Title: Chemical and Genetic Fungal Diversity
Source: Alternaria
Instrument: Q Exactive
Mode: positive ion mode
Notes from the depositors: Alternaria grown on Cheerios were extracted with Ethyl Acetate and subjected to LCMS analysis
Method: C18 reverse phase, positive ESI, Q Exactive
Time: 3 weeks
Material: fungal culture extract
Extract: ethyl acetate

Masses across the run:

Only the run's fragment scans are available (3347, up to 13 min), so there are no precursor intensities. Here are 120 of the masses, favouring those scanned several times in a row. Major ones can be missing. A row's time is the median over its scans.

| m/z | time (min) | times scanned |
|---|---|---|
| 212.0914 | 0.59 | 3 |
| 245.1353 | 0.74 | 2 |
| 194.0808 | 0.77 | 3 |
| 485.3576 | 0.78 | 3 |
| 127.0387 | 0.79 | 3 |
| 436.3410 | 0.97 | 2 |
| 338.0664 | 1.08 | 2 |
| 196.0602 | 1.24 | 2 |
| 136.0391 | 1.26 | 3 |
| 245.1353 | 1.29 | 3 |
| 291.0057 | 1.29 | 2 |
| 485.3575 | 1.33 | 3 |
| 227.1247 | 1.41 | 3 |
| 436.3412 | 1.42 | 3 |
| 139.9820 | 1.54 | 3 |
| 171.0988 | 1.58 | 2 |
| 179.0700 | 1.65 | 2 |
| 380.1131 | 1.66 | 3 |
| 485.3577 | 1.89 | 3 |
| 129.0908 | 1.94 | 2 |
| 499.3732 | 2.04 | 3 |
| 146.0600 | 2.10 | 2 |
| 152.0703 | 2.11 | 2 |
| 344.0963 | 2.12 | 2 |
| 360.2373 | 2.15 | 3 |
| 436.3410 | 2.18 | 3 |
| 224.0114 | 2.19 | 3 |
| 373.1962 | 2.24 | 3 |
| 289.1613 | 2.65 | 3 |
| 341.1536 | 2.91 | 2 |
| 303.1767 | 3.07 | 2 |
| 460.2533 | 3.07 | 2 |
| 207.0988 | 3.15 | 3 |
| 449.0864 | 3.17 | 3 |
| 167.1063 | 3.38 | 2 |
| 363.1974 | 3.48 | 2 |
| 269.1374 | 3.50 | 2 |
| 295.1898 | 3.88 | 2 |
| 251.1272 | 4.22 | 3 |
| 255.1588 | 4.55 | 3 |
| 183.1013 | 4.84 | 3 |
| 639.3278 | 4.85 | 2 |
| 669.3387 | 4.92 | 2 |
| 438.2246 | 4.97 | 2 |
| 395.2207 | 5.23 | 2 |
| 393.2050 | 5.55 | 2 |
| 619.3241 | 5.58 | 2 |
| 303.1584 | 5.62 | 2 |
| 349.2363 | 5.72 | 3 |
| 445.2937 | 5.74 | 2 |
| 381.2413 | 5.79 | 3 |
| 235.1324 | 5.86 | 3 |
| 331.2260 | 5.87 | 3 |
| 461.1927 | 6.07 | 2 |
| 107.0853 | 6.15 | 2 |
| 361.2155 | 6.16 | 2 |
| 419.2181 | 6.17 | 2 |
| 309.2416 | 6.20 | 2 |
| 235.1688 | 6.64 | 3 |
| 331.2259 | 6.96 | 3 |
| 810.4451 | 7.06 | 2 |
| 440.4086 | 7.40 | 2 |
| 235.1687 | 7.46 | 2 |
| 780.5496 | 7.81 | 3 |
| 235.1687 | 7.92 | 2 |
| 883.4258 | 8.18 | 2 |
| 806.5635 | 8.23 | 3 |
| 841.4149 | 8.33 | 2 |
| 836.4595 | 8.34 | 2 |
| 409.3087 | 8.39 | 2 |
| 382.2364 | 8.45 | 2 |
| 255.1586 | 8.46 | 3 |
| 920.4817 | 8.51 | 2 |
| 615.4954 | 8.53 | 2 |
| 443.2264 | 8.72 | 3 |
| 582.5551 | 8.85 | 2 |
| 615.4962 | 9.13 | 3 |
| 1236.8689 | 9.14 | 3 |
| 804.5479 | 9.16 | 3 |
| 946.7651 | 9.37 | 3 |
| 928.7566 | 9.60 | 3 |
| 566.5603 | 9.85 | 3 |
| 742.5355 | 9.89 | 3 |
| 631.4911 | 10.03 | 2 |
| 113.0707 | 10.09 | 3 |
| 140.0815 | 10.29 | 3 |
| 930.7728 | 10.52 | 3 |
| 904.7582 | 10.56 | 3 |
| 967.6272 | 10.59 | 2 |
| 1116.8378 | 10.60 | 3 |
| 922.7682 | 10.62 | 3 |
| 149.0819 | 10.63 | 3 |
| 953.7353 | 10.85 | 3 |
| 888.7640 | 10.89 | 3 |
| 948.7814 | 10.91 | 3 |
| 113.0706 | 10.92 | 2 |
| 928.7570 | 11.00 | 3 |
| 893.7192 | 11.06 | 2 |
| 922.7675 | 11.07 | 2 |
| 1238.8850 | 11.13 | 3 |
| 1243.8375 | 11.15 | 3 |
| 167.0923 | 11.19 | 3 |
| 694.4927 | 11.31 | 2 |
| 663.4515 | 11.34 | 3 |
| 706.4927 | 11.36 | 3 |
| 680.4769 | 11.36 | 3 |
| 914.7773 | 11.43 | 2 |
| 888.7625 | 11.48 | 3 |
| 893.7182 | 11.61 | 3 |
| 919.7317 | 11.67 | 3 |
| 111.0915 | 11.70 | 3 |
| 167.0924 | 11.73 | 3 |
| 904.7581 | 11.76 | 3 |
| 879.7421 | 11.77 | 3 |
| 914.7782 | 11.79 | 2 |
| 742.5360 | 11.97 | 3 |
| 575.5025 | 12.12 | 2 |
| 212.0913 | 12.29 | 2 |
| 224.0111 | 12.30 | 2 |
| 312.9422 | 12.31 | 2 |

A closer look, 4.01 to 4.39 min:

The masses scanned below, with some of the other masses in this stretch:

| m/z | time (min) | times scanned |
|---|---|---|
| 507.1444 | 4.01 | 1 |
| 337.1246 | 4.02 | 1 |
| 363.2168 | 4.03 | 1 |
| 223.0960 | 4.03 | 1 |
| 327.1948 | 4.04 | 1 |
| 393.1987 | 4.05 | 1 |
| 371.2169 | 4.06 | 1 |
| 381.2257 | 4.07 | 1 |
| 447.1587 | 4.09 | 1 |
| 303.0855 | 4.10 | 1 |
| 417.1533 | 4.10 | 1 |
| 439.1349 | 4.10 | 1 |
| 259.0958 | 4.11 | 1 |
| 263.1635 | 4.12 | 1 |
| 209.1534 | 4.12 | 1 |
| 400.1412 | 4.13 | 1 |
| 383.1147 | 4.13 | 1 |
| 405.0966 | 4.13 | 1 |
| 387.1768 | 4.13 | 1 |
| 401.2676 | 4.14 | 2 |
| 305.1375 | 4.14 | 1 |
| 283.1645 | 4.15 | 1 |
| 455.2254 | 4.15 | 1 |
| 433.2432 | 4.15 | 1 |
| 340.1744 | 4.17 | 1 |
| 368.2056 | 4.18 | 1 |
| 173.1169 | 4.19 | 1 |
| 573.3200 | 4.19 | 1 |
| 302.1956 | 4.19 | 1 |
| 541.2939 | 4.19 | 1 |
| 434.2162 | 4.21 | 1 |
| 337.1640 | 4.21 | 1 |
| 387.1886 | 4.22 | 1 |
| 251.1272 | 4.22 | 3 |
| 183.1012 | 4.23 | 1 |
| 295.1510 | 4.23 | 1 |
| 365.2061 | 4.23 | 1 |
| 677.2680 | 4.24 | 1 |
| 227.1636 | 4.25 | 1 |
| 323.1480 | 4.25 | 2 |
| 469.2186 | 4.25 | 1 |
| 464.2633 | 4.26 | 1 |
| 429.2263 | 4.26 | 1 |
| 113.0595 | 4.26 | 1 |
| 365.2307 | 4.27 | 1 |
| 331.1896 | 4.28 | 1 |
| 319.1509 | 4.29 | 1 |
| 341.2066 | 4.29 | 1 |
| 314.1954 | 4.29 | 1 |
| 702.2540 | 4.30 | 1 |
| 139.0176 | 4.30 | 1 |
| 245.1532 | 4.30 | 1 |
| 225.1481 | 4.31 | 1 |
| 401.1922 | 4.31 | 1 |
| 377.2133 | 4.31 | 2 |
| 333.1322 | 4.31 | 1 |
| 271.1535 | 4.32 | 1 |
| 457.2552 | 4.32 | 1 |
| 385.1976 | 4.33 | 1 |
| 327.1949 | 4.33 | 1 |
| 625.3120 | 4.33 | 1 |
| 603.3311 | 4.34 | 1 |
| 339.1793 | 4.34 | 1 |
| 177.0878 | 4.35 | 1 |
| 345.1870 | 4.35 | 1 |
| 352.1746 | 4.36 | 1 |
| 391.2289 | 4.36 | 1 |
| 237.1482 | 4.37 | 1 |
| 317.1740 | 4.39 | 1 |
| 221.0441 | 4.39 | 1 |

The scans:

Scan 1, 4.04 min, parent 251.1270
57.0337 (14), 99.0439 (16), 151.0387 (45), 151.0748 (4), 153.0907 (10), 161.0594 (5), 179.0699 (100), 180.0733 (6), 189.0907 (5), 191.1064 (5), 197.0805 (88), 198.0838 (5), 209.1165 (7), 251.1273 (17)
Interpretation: C14H19O4+; most likely C14H18O4 as [M+H]+. No structure assigned.
Annotated peaks: 57.0337 C3H5O+; 99.0439 C5H7O2+; 151.0387 C8H7O3+; 151.0748 C9H11O2+; 153.0907 C9H13O2+ loss of C5H6O2; 161.0594 C10H9O2+ loss of C4H10O2; 179.0699 C10H11O3+ loss of C4H8O; 189.0907 C12H13O2+ loss of C2H6O2; 191.1064 C12H15O2+ loss of C2H4O2; 197.0805 C10H13O4+ loss of C4H6; 209.1165 C12H17O3+ loss of C2H2O; 251.1273 C14H19O4+ precursor

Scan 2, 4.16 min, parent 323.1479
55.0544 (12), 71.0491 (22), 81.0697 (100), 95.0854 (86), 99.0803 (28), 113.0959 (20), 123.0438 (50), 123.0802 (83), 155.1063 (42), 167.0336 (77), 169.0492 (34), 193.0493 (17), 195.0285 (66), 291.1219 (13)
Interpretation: Composition C17H23O6+; not identified further.
Annotated peaks: 55.0544 C4H7+; 71.0491 C4H7O+; 81.0697 C6H9+; 95.0854 C7H11+; 99.0803 C6H11O+; 113.0959 C7H13O+; 123.0438 C7H7O2+; 123.0802 C8H11O+; 155.1063 C9H15O2+; 167.0336 C8H7O4+; 169.0492 C8H9O4+; 193.0493 C10H9O4+; 195.0285 C9H7O5+; 291.1219 C16H19O5+ loss of CH4O

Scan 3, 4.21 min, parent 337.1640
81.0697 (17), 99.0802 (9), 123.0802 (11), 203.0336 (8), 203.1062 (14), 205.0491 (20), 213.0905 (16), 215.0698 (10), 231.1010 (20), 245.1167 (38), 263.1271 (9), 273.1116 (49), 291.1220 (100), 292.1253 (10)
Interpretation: C18H25O6+; most likely C18H24O6 as [M+H]+. No structure assigned.
Annotated peaks: 81.0697 C6H9+; 99.0802 C6H11O+; 123.0802 C8H11O+; 203.1062 C13H15O2+; 205.0491 C11H9O4+; 231.1010 C14H15O3+; 245.1167 C15H17O3+ loss of C3H8O3; 263.1271 C15H19O4+ loss of C3H6O2; 273.1116 C16H17O4+; 291.1220 C16H19O5+ loss of C2H6O

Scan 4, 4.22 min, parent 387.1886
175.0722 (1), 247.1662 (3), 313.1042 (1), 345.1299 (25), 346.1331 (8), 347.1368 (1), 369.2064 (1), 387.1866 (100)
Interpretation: Tentative composition C19H28N2NaO5+. This ion alone may not settle the call.

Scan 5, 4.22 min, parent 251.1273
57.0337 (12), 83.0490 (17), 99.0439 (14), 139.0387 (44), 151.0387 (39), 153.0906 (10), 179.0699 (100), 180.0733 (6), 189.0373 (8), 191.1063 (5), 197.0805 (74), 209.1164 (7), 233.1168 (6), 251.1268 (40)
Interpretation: Composition C14H19O4+; not identified further.
Annotated peaks: 57.0337 C3H5O+; 83.0490 C5H7O+; 99.0439 C5H7O2+; 139.0387 C7H7O3+; 151.0387 C8H7O3+; 153.0906 C9H13O2+ loss of C5H6O2; 179.0699 C10H11O3+ loss of C4H8O; 191.1063 C12H15O2+ loss of C2H4O2; 197.0805 C10H13O4+ loss of C4H6; 209.1164 C12H17O3+ loss of C2H2O; 233.1168 C14H17O3+ loss of H2O; 251.1268 C14H19O4+ precursor

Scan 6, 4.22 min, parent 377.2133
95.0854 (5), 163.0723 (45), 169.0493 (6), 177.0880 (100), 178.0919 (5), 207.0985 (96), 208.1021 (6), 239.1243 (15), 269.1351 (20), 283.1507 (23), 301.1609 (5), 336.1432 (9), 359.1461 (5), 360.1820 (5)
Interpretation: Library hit: COCN(CO)c1nc(N(COC)COC)nc(N(COC)COC)n1; C14H28N6O6; [M+H]+.
Annotated peaks: 95.0854 C7H11+; 163.0723 C6H7N6+; 177.0880 C7H9N6+; 207.0985 C8H11N6O+; 283.1507 C11H19N6O3+; 301.1609 C11H21N6O4+ loss of C3H8O2

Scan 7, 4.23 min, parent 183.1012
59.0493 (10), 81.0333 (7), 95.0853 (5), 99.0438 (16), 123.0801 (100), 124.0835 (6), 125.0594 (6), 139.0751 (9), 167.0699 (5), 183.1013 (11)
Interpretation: Composition C10H15O3+; not identified further.
Annotated peaks: 59.0493 C3H7O+; 81.0333 C5H5O+; 95.0853 C7H11+ loss of C3H4O3; 99.0438 C5H7O2+ loss of C5H8O; 123.0801 C8H11O+ loss of C2H4O2; 125.0594 C7H9O2+ loss of C3H6O; 139.0751 C8H11O2+ loss of C2H4O; 167.0699 C9H11O3+ loss of CH4; 183.1013 C10H15O3+ precursor

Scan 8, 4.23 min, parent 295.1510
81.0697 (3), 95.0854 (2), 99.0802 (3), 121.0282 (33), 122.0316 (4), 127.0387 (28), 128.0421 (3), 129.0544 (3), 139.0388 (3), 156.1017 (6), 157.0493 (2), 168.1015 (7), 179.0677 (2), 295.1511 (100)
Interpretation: Tentative composition C14H24NaO5+. This ion alone may not settle the call.
Annotated peaks: 81.0697 C6H9+; 95.0854 C7H11+; 99.0802 C6H11O+; 121.0282 C7H5O2+; 127.0387 C6H7O3+; 129.0544 C6H9O3+; 139.0388 C7H7O3+; 157.0493 C7H9O4+; 179.0677 C8H12NaO3+; 295.1511 C14H24NaO5+ precursor

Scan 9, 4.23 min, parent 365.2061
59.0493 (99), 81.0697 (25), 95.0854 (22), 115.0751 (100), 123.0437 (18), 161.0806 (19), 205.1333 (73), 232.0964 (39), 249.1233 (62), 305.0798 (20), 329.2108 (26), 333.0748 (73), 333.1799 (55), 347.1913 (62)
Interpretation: Tentative composition C19H29N2O5+.
Annotated peaks: 59.0493 C3H7O+; 81.0697 C6H9+; 95.0854 C7H11+; 115.0751 C6H11O2+; 123.0437 C7H7O2+; 161.0806 C7H13O4+; 205.1333 C12H17N2O+; 232.0964 C13H14NO3+; 249.1233 C13H17N2O3+; 333.1799 C18H25N2O4+ loss of CH4O

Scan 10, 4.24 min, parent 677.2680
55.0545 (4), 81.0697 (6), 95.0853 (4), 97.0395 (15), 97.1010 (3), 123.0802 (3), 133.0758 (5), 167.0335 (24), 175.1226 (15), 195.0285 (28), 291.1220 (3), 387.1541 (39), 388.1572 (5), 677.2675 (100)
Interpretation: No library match. Tentative formulas, best first: C36H41N2O11+, score 0.12. By mass alone: 133.0758 C8H9N2+, 123.0802 C8H11O+, 97.1010 C7H13+, 97.0395 C4H5N2O+, 95.0853 C7H11+, 81.0697 C6H9+, 55.0545 C4H7+.

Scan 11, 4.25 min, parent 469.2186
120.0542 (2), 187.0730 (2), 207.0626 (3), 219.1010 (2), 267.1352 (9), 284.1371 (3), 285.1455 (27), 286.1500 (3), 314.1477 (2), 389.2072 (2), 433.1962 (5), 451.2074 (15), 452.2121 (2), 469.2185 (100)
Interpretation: Tentative composition C25H34NaO7+. This scan alone may not settle the call.
Annotated peaks: 187.0730 C10H12NaO2+; 207.0626 C9H12NaO4+; 219.1010 C13H15O3+; 267.1352 C16H20NaO2+; 284.1371 C16H21NaO3+•; 285.1455 C16H22NaO3+; 389.2072 C24H30NaO3+ loss of CH4O4; 451.2074 C25H32NaO6+ loss of H2O; 469.2185 C25H34NaO7+ precursor

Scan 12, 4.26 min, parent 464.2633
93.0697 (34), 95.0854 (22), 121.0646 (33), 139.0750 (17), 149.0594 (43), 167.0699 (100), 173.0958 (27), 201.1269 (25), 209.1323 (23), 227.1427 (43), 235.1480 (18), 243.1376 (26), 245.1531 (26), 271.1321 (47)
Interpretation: C25H38NO7+; most likely C25H34O7 as [M+NH4]+. No structure assigned.
Annotated peaks: 93.0697 C7H9+; 95.0854 C7H11+; 121.0646 C8H9O+; 139.0750 C8H11O2+; 149.0594 C9H9O2+; 167.0699 C9H11O3+; 173.0958 C12H13O+; 201.1269 C14H17O+; 209.1323 C16H17+; 227.1427 C16H19O+; 235.1480 C18H19+; 243.1376 C16H19O2+; 245.1531 C16H21O2+; 271.1321 C17H19O3+

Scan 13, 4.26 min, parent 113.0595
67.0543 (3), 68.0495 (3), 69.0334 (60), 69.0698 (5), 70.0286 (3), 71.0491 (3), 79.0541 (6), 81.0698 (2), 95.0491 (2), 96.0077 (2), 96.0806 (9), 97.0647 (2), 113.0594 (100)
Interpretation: Composition C6H9O2+; not identified further.
Chance of each structure for C6H10O3 [M+H-H2O]+: (Hydroxyethyl)methacrylate, C=C(C)C(=O)OCCO (0.39); none of these (0.61)
Annotated peaks: 67.0543 C5H7+ loss of CH2O2; 69.0334 C4H5O+ loss of C2H4O; 69.0698 C5H9+ loss of CO2; 71.0491 C4H7O+ loss of C2H2O; 113.0594 C6H9O2+ precursor

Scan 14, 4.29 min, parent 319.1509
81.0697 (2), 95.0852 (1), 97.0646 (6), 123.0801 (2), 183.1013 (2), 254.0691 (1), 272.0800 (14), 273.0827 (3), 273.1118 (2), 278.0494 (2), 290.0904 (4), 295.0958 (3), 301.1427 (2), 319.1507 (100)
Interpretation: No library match. Formula: undetermined. By mass alone: 123.0801 C8H11O+, 97.0646 C6H9O+, 95.0852 C7H11+, 81.0697 C6H9+.

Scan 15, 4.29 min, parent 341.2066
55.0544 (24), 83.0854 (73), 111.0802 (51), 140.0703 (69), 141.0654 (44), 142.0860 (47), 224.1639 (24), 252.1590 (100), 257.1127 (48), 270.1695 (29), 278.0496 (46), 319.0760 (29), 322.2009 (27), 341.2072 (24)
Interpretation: Composition C20H30NaO3+; not identified further. Possibly formed in the source. Much of the strong signal is not assigned to this ion.

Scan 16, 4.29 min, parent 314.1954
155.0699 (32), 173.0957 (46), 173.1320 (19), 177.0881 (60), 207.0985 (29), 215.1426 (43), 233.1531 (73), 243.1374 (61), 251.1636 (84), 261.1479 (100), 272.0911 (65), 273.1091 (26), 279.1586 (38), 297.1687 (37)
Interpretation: C16H28NO5+; most likely C16H24O5 as [M+NH4]+. No structure assigned.
Annotated peaks: 155.0699 C8H11O3+; 173.1320 C13H17+; 215.1426 C15H19O+; 233.1531 C15H21O2+; 243.1374 C16H19O2+; 251.1636 C15H23O3+ loss of CH5NO2; 261.1479 C16H21O3+ loss of 2 H2O + NH3; 279.1586 C16H23O4+ loss of H2O + NH3; 297.1687 C16H25O5+ loss of NH3

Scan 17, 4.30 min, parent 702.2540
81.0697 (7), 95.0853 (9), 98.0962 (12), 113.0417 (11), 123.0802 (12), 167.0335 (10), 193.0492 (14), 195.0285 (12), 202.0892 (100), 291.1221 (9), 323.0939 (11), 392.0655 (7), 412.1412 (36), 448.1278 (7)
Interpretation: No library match. Formula: undetermined. By mass alone: 123.0802 C8H11O+, 98.0962 C6H12N+, 95.0853 C7H11+, 81.0697 C6H9+.

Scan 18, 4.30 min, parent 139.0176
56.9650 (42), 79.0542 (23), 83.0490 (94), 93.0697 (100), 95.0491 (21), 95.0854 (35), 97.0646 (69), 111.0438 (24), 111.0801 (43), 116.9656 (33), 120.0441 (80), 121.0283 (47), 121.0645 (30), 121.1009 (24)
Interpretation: Likely calcium adduct ion: CaC4H7N2O+. This scan alone may not settle the call.

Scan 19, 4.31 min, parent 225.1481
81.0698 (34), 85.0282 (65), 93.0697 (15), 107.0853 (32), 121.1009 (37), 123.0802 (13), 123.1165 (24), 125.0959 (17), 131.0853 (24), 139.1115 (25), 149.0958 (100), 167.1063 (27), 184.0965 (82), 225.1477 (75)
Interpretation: C13H21O3+; most likely C13H20O3 as [M+H]+. No structure assigned.
Annotated peaks: 81.0698 C6H9+; 85.0282 C4H5O2+; 93.0697 C7H9+; 107.0853 C8H11+; 121.1009 C9H13+; 123.0802 C8H11O+; 123.1165 C9H15+; 125.0959 C8H13O+; 131.0853 C10H11+; 139.1115 C9H15O+ loss of C4H6O2; 149.0958 C10H13O+ loss of C3H8O2; 167.1063 C10H15O2+ loss of C3H6O; 225.1477 C13H21O3+ precursor

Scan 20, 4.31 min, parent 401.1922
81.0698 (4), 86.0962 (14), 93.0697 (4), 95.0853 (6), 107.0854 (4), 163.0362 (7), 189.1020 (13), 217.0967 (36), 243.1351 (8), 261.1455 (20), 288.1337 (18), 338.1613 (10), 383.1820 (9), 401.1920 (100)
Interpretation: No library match. Formula: undetermined. Losses from the precursor: H2O to 383.1820. By mass alone: 107.0854 C8H11+, 95.0853 C7H11+, 93.0697 C7H9+, 86.0962 C5H12N+, 81.0698 C6H9+. Often a marker: 86.0962 (leucine or isoleucine immonium); isomers are possible.

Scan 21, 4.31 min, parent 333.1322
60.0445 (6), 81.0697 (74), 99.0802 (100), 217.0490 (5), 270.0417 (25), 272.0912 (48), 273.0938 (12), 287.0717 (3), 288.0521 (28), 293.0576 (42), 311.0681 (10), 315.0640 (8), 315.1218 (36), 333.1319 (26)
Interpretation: C18H21O6+; most likely C18H20O6 as [M+H]+. No structure assigned. This scan alone may not settle the call.
Chance of each structure for C18H20O6 [M+H]+: Monocillin III, CC1CC2OC2CCC=CC(=O)Cc2cc(O)cc(O)c2C(=O)O1 (0.07); CC1CC2C=CCC(CC(=O)Cc3cc(O)cc(O)c3C(=O)O1)O2 (0.06); none of these (0.87)
Annotated peaks: 81.0697 C6H9+; 99.0802 C6H11O+; 217.0490 C12H9O4+; 315.1218 C18H19O5+ loss of H2O; 333.1319 C18H21O6+ precursor

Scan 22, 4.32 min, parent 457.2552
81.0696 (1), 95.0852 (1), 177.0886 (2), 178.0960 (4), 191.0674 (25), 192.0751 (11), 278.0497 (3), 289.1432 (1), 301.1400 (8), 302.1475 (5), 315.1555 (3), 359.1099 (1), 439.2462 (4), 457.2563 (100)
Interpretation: C25H38NaO6+; most likely C25H38O6 as [M+Na]+. No structure assigned.
Annotated peaks: 81.0696 C6H9+; 95.0852 C7H11+; 177.0886 C9H14NaO2+; 191.0674 C9H12NaO3+; 289.1432 C17H21O4+; 301.1400 C16H22NaO4+; 302.1475 C16H23NaO4+•; 315.1555 C17H24NaO4+; 439.2462 C25H36NaO5+ loss of H2O; 457.2563 C25H38NaO6+ precursor

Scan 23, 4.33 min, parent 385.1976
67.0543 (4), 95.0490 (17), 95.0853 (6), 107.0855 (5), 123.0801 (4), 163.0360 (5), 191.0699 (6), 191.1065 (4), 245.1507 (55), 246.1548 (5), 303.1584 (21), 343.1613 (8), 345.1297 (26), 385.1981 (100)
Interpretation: C21H30NaO5+; most likely C21H30O5 as [M+Na]+. No structure assigned.
Chance of each structure for C21H30O5 [M+Na]+: Talarolutin A, CC1CC(=O)C2=C(O1)OC1(C)CCC3C(C)(C)C(O)CC(=O)C3(C)C1C2 (0.06); CC1CC(=O)C2=C(O1)OC1(C)CCC3(O)C(C)(C)CCC(=O)C3(C)C1C2 (0.05); CC(C=O)=CCCC(C)C1=CCC(C)(O)C1CC1=C(O)CCC(O)C1=O (0.04); none of these (0.85)
Annotated peaks: 67.0543 C5H7+; 95.0490 C6H7O+; 95.0853 C7H11+; 107.0855 C8H11+; 123.0801 C8H11O+; 163.0360 C7H8NaO3+; 191.0699 C11H11O3+; 191.1065 C12H15O2+; 245.1507 C14H22NaO2+; 303.1584 C18H23O4+ loss of C3H7NaO; 385.1981 C21H30NaO5+ precursor

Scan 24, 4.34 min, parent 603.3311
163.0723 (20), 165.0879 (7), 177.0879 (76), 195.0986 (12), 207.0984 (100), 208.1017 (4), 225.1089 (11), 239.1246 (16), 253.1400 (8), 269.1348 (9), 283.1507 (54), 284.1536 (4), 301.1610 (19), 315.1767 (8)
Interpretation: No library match. Formula: undetermined.

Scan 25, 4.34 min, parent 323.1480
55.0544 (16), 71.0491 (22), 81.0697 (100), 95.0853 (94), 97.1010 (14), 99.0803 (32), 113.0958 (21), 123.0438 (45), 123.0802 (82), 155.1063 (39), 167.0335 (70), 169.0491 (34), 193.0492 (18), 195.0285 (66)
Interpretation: [M+H]+ of C17H22O6; best candidate, uncertain: COC1CCCC(C)OC(=O)Cc2cc(O)cc(O)c2C(=O)C1.
Chance of each structure for C17H22O6 [M+H]+: COC1CCCC(C)OC(=O)Cc2cc(O)cc(O)c2C(=O)C1 (0.58); COC1CCC(=O)c2c(O)cc(O)cc2CC(=O)OC(C)CC1 (0.05); none of these (0.37)
Annotated peaks: 55.0544 C4H7+; 71.0491 C4H7O+; 81.0697 C6H9+; 95.0853 C7H11+; 97.1010 C7H13+; 99.0803 C6H11O+; 113.0958 C7H13O+; 123.0438 C7H7O2+; 123.0802 C8H11O+; 155.1063 C9H15O2+; 167.0335 C8H7O4+; 169.0491 C8H9O4+; 193.0492 C10H9O4+; 195.0285 C9H7O5+

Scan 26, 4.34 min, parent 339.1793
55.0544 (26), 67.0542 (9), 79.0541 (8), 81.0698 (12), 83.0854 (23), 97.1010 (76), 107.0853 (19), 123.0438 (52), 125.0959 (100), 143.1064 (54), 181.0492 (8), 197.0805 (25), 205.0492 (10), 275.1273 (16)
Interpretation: [M+H]+ of C18H26O6; a weak lead is ethyl 2-[3,5-dihydroxy-2-(7-hydroxyoctanoyl)phenyl]acetate, CCOC(=O)Cc1cc(O)cc(O)c1C(=O)CCCCCC(C)O or something close to it.
Annotated peaks: 55.0544 C4H7+; 67.0542 C5H7+; 79.0541 C6H7+; 81.0698 C6H9+; 83.0854 C6H11+; 97.1010 C7H13+; 107.0853 C8H11+; 123.0438 C7H7O2+; 125.0959 C8H13O+; 143.1064 C8H15O2+; 181.0492 C9H9O4+; 197.0805 C10H13O4+; 275.1273 C16H19O4+

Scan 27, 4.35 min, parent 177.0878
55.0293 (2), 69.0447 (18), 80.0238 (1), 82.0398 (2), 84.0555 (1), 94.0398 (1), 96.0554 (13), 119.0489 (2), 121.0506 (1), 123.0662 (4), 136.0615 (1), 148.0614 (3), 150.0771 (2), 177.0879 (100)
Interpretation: C7H9N6+; most likely C7H8N6 as [M+H]+. No structure assigned.
Annotated peaks: 55.0293 C2H3N2+; 69.0447 C3H5N2+; 80.0238 C3H2N3+ loss of C4H7N3; 82.0398 C3H4N3+ loss of C4H5N3; 84.0555 C3H6N3+ loss of C4H3N3; 94.0398 C4H4N3+ loss of C3H5N3; 96.0554 C4H6N3+ loss of C3H3N3; 121.0506 C5H5N4+ loss of C2H4N2; 123.0662 C5H7N4+ loss of C2H2N2; 136.0615 C5H6N5+ loss of C2H3N; 148.0614 C6H6N5+ loss of CH3N; 150.0771 C6H8N5+ loss of HCN; 177.0879 C7H9N6+ precursor

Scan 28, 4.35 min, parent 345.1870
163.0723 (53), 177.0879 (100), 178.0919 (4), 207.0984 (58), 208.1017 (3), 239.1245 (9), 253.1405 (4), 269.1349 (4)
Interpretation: Tentative composition C13H25N6O5+. This ion alone may not settle the call.
Annotated peaks: 163.0723 C6H7N6+; 177.0879 C7H9N6+; 239.1245 C9H15N6O2+; 269.1349 C10H17N6O3+ loss of C3H8O2

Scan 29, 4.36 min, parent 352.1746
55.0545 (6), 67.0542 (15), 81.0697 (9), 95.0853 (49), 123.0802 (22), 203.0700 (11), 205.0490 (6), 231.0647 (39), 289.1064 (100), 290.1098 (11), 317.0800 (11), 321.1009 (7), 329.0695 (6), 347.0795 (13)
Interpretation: C18H26NO6+; most likely C18H22O6 as [M+NH4]+. No structure assigned.
Annotated peaks: 55.0545 C4H7+; 67.0542 C5H7+; 81.0697 C6H9+; 95.0853 C7H11+; 123.0802 C8H11O+; 203.0700 C12H11O3+; 205.0490 C11H9O4+; 289.1064 C16H17O5+

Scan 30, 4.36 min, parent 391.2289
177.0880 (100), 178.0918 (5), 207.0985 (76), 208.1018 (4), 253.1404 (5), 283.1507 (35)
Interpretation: Level 2: Hexa(methoxymethyl)melamine | C15H30N6O6 | [M+H]+ | COCN(COC)c1nc(N(COC)COC)nc(N(COC)COC)n1.
Annotated peaks: 177.0880 C7H9N6+; 207.0985 C8H11N6O+

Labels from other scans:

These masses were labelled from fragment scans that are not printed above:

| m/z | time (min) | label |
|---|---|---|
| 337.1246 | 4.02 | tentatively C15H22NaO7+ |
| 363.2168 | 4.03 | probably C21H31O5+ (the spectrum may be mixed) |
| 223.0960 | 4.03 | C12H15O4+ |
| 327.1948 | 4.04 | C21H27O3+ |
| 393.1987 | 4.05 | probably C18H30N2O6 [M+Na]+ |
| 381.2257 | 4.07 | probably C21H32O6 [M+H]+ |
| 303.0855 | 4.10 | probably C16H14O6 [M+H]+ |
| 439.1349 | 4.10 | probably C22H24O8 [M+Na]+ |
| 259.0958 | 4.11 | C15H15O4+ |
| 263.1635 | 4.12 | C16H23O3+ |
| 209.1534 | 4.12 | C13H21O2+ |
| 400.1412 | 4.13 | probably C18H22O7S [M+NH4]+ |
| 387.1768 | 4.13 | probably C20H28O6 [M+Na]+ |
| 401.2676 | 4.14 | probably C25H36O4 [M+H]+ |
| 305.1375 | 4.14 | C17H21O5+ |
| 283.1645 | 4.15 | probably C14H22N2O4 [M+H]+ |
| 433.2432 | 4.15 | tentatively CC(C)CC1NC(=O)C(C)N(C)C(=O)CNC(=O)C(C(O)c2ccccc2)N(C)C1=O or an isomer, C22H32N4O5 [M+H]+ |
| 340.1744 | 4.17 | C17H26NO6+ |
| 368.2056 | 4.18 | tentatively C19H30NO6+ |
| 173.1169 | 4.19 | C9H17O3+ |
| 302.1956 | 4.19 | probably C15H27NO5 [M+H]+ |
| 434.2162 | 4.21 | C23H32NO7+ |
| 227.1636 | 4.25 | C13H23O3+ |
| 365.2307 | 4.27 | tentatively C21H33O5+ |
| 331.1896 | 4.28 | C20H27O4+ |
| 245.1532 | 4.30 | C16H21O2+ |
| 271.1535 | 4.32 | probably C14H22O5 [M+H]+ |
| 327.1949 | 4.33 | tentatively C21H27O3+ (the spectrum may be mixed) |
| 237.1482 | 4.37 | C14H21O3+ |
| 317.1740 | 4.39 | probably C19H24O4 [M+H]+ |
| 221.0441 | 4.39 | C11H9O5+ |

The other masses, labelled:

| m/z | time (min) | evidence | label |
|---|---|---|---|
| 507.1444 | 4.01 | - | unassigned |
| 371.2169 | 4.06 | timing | probably [M+H]+ of the molecule that gives 393.1987 (C18H30N2O6) |
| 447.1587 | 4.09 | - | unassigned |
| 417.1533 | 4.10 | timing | probably [M+H]+ of the molecule that gives 439.1349 (C22H24O8) |
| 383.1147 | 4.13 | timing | probably [M+H]+ of the molecule that gives 400.1412 (C18H22O7S) |
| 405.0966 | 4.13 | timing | probably [M+Na]+ of the molecule that gives 400.1412 (C18H22O7S) |
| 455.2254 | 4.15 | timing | probably [M+Na]+ of the molecule that gives 433.2432 (C22H32N4O5) |
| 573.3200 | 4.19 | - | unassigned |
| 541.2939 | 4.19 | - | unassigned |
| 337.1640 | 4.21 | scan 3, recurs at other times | probably C18H24O6 [M+H]+ (perhaps background, or a peak's tail) |
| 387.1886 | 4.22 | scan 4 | tentatively C19H28N2NaO5+ |
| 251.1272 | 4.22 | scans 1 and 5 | probably C14H18O4 [M+H]+ |
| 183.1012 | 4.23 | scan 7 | C10H15O3+ |
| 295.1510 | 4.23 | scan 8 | tentatively C14H24NaO5+ |
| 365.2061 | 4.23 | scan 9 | tentatively C19H29N2O5+ |
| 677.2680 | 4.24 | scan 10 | unassigned |
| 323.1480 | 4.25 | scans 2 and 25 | tentatively COC1CCCC(C)OC(=O)Cc2cc(O)cc(O)c2C(=O)C1, C17H22O6 [M+H]+ |
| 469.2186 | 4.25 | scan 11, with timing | probably [M+Na]+ of the molecule that gives 464.2633 (C25H34O7) |
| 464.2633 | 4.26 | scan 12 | probably C25H34O7 [M+NH4]+ |
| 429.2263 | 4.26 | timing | probably [M+H-H2O]+ of the molecule that gives 464.2633 (C25H34O7) |
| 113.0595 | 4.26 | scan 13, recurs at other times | C6H9O2+ (perhaps background, or a peak's tail) |
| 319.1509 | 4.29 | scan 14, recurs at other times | unassigned (perhaps background, or a peak's tail) |
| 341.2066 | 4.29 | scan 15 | probably C20H30NaO3+ (the spectrum may be mixed) |
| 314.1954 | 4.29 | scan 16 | probably C16H24O5 [M+NH4]+ |
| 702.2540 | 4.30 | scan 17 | unassigned |
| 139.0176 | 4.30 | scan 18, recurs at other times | probably a calcium adduct ion (perhaps background, or a peak's tail) |
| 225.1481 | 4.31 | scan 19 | probably C13H20O3 [M+H]+ |
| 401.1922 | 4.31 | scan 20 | unassigned |
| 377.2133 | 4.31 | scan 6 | putatively COCN(CO)c1nc(N(COC)COC)nc(N(COC)COC)n1, C14H28N6O6 [M+H]+, usually a lab contaminant |
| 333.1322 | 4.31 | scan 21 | probably C18H20O6 [M+H]+ |
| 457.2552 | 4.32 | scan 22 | probably C25H38O6 [M+Na]+ |
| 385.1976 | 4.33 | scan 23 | probably C21H30O5 [M+Na]+ |
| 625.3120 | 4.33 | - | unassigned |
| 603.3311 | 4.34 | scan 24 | unassigned |
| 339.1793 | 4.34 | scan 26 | tentatively ethyl 2-[3,5-dihydroxy-2-(7-hydroxyoctanoyl)phenyl]acetate or an isomer, C18H26O6 [M+H]+ |
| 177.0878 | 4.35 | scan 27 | probably C7H8N6 [M+H]+ |
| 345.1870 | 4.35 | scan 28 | tentatively C13H25N6O5+ |
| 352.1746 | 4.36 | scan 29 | probably C18H22O6 [M+NH4]+ |
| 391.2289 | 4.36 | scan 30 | putatively Hexa(methoxymethyl)melamine, C15H30N6O6 [M+H]+, usually a lab contaminant |

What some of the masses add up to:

- At 4.05 min, 2 masses probably come from one molecule, C18H30N2O6: 393.1987 [M+Na]+ and 371.2169 [M+H]+.
- At 4.10 min, 2 masses probably come from one molecule, C22H24O8: 439.1349 [M+Na]+ and 417.1533 [M+H]+.
- At 4.13 min, 3 masses probably come from one molecule, C18H22O7S: 400.1412 [M+NH4]+, 383.1147 [M+H]+ and 405.0966 [M+Na]+.
- At 4.15 min, 2 masses probably come from one molecule, tentatively CC(C)CC1NC(=O)C(C)N(C)C(=O)CNC(=O)C(C(O)c2ccccc2)N(C)C1=O or an isomer (C22H32N4O5): 433.2432 [M+H]+ and 455.2254 [M+Na]+.
- At 4.26 min, 3 masses probably come from one molecule, C25H34O7: 464.2633 [M+NH4]+, 469.2186 [M+Na]+ and 429.2263 [M+H-H2O]+.